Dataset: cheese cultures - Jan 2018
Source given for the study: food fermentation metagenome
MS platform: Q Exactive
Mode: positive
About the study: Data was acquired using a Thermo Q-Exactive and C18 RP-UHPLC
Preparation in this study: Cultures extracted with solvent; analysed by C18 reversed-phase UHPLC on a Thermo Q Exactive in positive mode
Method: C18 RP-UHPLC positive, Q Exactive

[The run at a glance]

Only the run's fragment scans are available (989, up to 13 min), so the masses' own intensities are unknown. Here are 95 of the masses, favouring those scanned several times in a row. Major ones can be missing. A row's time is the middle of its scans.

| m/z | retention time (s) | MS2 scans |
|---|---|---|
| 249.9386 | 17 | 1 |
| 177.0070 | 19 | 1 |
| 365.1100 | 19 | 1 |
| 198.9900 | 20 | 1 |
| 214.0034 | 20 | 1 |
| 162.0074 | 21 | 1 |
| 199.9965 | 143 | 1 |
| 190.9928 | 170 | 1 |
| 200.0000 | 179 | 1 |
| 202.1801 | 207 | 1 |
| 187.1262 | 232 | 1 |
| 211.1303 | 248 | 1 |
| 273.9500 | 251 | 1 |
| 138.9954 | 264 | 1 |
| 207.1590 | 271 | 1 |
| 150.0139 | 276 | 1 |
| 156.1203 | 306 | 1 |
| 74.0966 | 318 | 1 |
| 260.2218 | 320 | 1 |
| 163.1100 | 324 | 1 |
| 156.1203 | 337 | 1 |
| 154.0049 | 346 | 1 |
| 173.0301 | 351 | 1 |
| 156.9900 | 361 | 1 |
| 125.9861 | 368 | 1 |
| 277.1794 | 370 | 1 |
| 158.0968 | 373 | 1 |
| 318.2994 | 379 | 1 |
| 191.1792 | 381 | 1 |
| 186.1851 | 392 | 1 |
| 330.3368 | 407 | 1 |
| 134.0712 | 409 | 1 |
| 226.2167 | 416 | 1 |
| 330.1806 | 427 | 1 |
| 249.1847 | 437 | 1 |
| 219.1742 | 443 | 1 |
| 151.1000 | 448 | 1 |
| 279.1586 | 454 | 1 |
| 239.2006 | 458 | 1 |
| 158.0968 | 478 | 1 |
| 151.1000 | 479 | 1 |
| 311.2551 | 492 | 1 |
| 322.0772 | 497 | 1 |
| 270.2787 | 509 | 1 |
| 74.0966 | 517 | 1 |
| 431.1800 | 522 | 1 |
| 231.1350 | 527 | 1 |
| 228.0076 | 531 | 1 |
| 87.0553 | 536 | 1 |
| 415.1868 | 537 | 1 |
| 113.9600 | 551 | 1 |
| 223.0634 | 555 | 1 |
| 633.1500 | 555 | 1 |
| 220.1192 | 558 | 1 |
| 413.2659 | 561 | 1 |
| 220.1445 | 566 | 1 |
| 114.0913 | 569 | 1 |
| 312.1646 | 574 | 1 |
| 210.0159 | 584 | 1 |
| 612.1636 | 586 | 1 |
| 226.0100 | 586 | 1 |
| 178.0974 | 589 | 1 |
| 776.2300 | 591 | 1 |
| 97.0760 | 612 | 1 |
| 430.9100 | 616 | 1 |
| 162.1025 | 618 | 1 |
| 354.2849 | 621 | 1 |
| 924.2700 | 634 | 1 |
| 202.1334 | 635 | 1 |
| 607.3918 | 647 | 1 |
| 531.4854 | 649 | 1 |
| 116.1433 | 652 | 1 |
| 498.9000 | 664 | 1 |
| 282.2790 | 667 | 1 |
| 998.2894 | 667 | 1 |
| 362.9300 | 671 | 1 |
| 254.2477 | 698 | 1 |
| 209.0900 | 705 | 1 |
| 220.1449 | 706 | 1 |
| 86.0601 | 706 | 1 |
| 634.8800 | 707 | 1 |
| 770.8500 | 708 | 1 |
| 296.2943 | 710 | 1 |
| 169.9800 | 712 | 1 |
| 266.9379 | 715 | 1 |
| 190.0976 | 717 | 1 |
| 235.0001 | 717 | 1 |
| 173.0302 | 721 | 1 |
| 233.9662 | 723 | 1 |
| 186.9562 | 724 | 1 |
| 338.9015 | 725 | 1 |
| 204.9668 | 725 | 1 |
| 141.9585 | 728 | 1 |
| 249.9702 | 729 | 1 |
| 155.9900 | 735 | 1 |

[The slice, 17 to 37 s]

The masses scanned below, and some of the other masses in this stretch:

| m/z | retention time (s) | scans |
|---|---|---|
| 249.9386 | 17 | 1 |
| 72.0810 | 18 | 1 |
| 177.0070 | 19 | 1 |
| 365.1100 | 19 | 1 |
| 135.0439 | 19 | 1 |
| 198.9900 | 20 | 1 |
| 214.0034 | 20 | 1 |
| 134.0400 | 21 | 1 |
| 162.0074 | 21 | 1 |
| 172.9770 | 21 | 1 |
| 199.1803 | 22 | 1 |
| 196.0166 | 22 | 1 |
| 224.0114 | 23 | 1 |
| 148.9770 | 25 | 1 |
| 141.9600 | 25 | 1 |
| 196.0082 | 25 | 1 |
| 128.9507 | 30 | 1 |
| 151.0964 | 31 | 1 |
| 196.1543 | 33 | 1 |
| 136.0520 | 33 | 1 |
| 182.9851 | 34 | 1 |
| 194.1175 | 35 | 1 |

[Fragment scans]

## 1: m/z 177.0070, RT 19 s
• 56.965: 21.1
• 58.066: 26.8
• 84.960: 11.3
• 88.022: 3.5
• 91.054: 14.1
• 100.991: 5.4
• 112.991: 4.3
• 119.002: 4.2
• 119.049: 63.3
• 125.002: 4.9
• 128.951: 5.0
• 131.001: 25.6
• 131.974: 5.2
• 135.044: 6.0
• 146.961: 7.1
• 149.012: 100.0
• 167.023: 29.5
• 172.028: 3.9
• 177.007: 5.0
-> Reads as calcium adduct ion (CaC4H9O5+).

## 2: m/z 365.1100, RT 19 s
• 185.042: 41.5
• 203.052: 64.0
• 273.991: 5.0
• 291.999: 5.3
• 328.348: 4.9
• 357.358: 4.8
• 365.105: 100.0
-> Formula candidates: C16H21N4O2S2+, score 0.13.

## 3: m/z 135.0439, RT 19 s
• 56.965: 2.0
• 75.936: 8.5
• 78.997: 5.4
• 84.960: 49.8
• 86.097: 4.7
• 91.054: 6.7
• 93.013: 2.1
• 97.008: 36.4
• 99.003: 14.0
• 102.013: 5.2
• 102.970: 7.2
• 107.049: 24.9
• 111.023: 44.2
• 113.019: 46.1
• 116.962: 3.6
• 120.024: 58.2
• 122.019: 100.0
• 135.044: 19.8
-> Tentative composition C8H7O2+. This scan alone may not settle the call. Some main peaks are unassigned, so the spectrum may be mixed.

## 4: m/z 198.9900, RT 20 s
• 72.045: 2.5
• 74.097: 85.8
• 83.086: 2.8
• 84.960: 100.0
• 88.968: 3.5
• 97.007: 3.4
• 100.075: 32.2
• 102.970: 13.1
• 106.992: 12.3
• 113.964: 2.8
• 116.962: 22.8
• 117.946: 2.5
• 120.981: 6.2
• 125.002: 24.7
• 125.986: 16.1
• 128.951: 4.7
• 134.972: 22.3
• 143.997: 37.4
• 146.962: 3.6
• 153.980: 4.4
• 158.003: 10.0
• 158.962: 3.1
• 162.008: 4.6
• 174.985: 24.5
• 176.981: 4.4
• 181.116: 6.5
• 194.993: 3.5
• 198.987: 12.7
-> Reads as calcium adduct ion (CaC5H4N4ONa+).

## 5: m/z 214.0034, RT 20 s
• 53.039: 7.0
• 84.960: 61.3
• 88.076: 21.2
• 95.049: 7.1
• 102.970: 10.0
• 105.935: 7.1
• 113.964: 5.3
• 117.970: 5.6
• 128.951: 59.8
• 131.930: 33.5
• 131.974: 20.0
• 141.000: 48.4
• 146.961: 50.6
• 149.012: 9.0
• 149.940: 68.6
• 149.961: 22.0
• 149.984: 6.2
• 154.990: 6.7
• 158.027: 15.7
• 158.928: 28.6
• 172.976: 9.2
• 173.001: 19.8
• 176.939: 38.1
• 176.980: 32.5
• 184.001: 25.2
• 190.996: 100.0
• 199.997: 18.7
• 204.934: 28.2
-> Reads as inorganic or metal-containing ion.

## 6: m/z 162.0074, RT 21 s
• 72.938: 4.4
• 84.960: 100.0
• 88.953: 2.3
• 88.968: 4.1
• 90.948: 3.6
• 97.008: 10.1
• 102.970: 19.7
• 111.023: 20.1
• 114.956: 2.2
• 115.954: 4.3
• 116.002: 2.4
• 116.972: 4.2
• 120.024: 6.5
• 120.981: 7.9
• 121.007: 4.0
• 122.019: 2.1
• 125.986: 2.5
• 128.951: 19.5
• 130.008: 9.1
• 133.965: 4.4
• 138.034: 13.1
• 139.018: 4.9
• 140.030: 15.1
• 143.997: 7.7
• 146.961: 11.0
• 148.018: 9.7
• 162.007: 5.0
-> Reads as inorganic or metal-containing ion.

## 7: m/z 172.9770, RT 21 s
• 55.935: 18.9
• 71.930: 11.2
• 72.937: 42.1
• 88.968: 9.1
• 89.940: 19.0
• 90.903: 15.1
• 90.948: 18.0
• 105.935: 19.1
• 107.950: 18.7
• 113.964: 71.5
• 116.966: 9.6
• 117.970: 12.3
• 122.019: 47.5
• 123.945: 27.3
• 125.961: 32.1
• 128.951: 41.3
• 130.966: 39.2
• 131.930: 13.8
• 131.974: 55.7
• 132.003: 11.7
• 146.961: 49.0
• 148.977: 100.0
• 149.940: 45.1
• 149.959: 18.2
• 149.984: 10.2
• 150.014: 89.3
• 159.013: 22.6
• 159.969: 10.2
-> Reads as inorganic or metal-containing ion.

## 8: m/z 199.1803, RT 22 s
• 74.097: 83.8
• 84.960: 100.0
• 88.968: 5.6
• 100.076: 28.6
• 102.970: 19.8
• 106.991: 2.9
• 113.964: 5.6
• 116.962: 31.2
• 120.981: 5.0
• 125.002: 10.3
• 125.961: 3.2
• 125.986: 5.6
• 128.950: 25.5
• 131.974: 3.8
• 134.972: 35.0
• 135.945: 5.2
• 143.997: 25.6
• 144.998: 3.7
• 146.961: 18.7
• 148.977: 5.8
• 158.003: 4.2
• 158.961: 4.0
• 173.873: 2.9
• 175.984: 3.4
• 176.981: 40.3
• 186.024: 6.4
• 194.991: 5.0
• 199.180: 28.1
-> Composition C11H23N2O+; not identified further. This scan alone may not settle the call. Some main peaks are unassigned, so the spectrum may be mixed.

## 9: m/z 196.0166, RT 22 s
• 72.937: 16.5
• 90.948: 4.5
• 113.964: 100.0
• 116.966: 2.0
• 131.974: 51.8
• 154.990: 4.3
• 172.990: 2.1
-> Reads as inorganic or metal-containing ion.

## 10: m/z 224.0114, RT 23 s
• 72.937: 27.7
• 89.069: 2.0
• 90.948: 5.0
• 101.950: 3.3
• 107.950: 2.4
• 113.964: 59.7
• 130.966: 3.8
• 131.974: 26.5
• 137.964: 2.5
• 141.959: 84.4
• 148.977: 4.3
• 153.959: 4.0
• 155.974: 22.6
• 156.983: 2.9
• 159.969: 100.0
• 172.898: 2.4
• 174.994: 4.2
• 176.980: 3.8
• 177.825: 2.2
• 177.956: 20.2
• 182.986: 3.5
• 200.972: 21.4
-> Reads as inorganic or metal-containing ion.

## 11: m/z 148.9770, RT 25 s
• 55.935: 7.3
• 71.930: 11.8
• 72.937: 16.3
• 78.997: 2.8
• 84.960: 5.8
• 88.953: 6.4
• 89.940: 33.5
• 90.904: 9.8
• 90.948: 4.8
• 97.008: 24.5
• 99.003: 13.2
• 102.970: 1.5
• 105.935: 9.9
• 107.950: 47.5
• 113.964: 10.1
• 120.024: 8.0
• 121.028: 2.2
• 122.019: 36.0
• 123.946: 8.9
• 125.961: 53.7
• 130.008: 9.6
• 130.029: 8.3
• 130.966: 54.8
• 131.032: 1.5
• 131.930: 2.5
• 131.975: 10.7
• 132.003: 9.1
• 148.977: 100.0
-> Reads as inorganic or metal-containing ion.

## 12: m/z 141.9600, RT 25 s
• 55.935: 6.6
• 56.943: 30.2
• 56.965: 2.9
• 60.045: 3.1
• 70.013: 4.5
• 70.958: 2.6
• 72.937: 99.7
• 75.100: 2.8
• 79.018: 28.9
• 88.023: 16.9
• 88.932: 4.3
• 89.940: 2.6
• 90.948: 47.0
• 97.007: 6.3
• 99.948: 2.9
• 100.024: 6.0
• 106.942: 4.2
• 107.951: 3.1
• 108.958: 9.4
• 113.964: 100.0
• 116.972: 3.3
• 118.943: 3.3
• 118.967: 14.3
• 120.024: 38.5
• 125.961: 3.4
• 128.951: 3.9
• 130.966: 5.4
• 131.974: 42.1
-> Reads as inorganic or metal-containing ion.

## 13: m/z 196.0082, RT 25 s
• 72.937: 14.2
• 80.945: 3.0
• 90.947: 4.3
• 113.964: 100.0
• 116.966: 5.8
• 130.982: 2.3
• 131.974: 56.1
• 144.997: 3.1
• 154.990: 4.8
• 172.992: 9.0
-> Reads as inorganic or metal-containing ion.

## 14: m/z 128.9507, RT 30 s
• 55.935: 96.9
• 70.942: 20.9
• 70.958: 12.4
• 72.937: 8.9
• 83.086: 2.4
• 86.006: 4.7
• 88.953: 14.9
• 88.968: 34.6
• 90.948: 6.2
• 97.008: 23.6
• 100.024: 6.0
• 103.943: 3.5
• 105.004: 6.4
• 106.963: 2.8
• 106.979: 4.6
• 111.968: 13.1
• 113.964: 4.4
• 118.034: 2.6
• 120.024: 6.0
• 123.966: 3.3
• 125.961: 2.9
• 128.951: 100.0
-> Reads as inorganic or metal-containing ion.

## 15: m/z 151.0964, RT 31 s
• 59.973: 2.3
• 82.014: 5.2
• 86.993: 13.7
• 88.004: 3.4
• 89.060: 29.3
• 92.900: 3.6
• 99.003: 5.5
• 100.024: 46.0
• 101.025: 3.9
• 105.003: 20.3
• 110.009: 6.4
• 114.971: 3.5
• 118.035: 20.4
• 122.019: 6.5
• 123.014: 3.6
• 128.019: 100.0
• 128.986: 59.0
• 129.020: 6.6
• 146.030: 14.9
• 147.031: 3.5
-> Composition C6H15O4+; not identified further. Some main peaks are unassigned, so the spectrum may be mixed.

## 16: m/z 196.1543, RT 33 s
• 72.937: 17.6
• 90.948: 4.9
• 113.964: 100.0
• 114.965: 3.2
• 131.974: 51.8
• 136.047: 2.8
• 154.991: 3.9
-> Reads as inorganic or metal-containing ion.

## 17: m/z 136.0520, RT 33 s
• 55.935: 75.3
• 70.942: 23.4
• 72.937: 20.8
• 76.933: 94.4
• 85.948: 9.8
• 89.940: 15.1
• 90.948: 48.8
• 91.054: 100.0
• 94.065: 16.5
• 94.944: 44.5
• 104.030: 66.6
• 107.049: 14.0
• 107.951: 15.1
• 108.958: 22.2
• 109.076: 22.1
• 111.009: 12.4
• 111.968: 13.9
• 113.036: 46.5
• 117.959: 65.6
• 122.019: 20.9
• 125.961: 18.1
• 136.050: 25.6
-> No confident match or formula.

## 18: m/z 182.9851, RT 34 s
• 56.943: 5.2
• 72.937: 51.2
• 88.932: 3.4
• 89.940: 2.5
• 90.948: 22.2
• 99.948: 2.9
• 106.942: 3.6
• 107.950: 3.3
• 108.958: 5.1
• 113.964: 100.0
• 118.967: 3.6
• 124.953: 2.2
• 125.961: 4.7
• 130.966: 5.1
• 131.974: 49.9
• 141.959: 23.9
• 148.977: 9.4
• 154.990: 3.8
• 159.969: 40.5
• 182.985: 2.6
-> Reads as inorganic or metal-containing ion.

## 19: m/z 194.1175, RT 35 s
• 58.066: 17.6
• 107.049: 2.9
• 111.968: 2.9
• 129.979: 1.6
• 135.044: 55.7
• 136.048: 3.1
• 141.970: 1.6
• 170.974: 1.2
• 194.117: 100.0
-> Ion C11H16NO2+, likely [M]+ of C11H16NO2; structure open.
Possible structures for C11H16NO2 [M]+ (probability):
- (4-carboxyphenyl)methyl-trimethylazanium, C[N+](C)(C)Cc1ccc(C(=O)O)cc1 (57%)
- (3-carboxyphenyl)methyl-trimethylazanium, C[N+](C)(C)Cc1cccc(C(=O)O)c1 (6%)
- not listed (37%)
Peak formulas, by exact mass:
- 58.066 C3H8N+ loss of C8H8O2
- 107.049 C7H7O+ loss of C4H9NO
- 135.044 C8H7O2+ loss of C3H9N
- 194.117 precursor

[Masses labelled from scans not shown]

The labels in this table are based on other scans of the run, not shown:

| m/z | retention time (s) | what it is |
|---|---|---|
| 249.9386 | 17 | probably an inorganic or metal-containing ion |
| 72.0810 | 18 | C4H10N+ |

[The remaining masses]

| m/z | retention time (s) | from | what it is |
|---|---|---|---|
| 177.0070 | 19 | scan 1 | probably a calcium adduct ion |
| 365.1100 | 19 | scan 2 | unassigned |
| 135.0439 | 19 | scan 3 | tentatively C8H7O2+ (the spectrum may be mixed) |
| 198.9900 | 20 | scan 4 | probably a calcium adduct ion |
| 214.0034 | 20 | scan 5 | probably an inorganic or metal-containing ion |
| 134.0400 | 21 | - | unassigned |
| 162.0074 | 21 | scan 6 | probably an inorganic or metal-containing ion |
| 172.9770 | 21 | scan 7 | probably an inorganic or metal-containing ion |
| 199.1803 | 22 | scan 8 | probably C11H23N2O+ (the spectrum may be mixed) |
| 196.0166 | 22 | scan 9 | probably an inorganic or metal-containing ion |
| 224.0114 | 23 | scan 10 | probably an inorganic or metal-containing ion |
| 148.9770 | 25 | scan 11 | probably an inorganic or metal-containing ion |
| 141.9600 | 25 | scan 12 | probably an inorganic or metal-containing ion |
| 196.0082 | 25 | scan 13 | probably an inorganic or metal-containing ion |
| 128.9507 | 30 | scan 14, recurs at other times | probably an inorganic or metal-containing ion (perhaps background, or a peak's tail) |
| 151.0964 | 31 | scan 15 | probably C6H15O4+ (the spectrum may be mixed) |
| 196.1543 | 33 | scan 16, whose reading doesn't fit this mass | unassigned |
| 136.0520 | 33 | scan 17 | unassigned |
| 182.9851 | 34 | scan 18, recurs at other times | probably an inorganic or metal-containing ion (perhaps background, or a peak's tail) |
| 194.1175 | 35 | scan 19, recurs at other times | probably C11H16NO2 [M]+ (perhaps background, or a peak's tail) |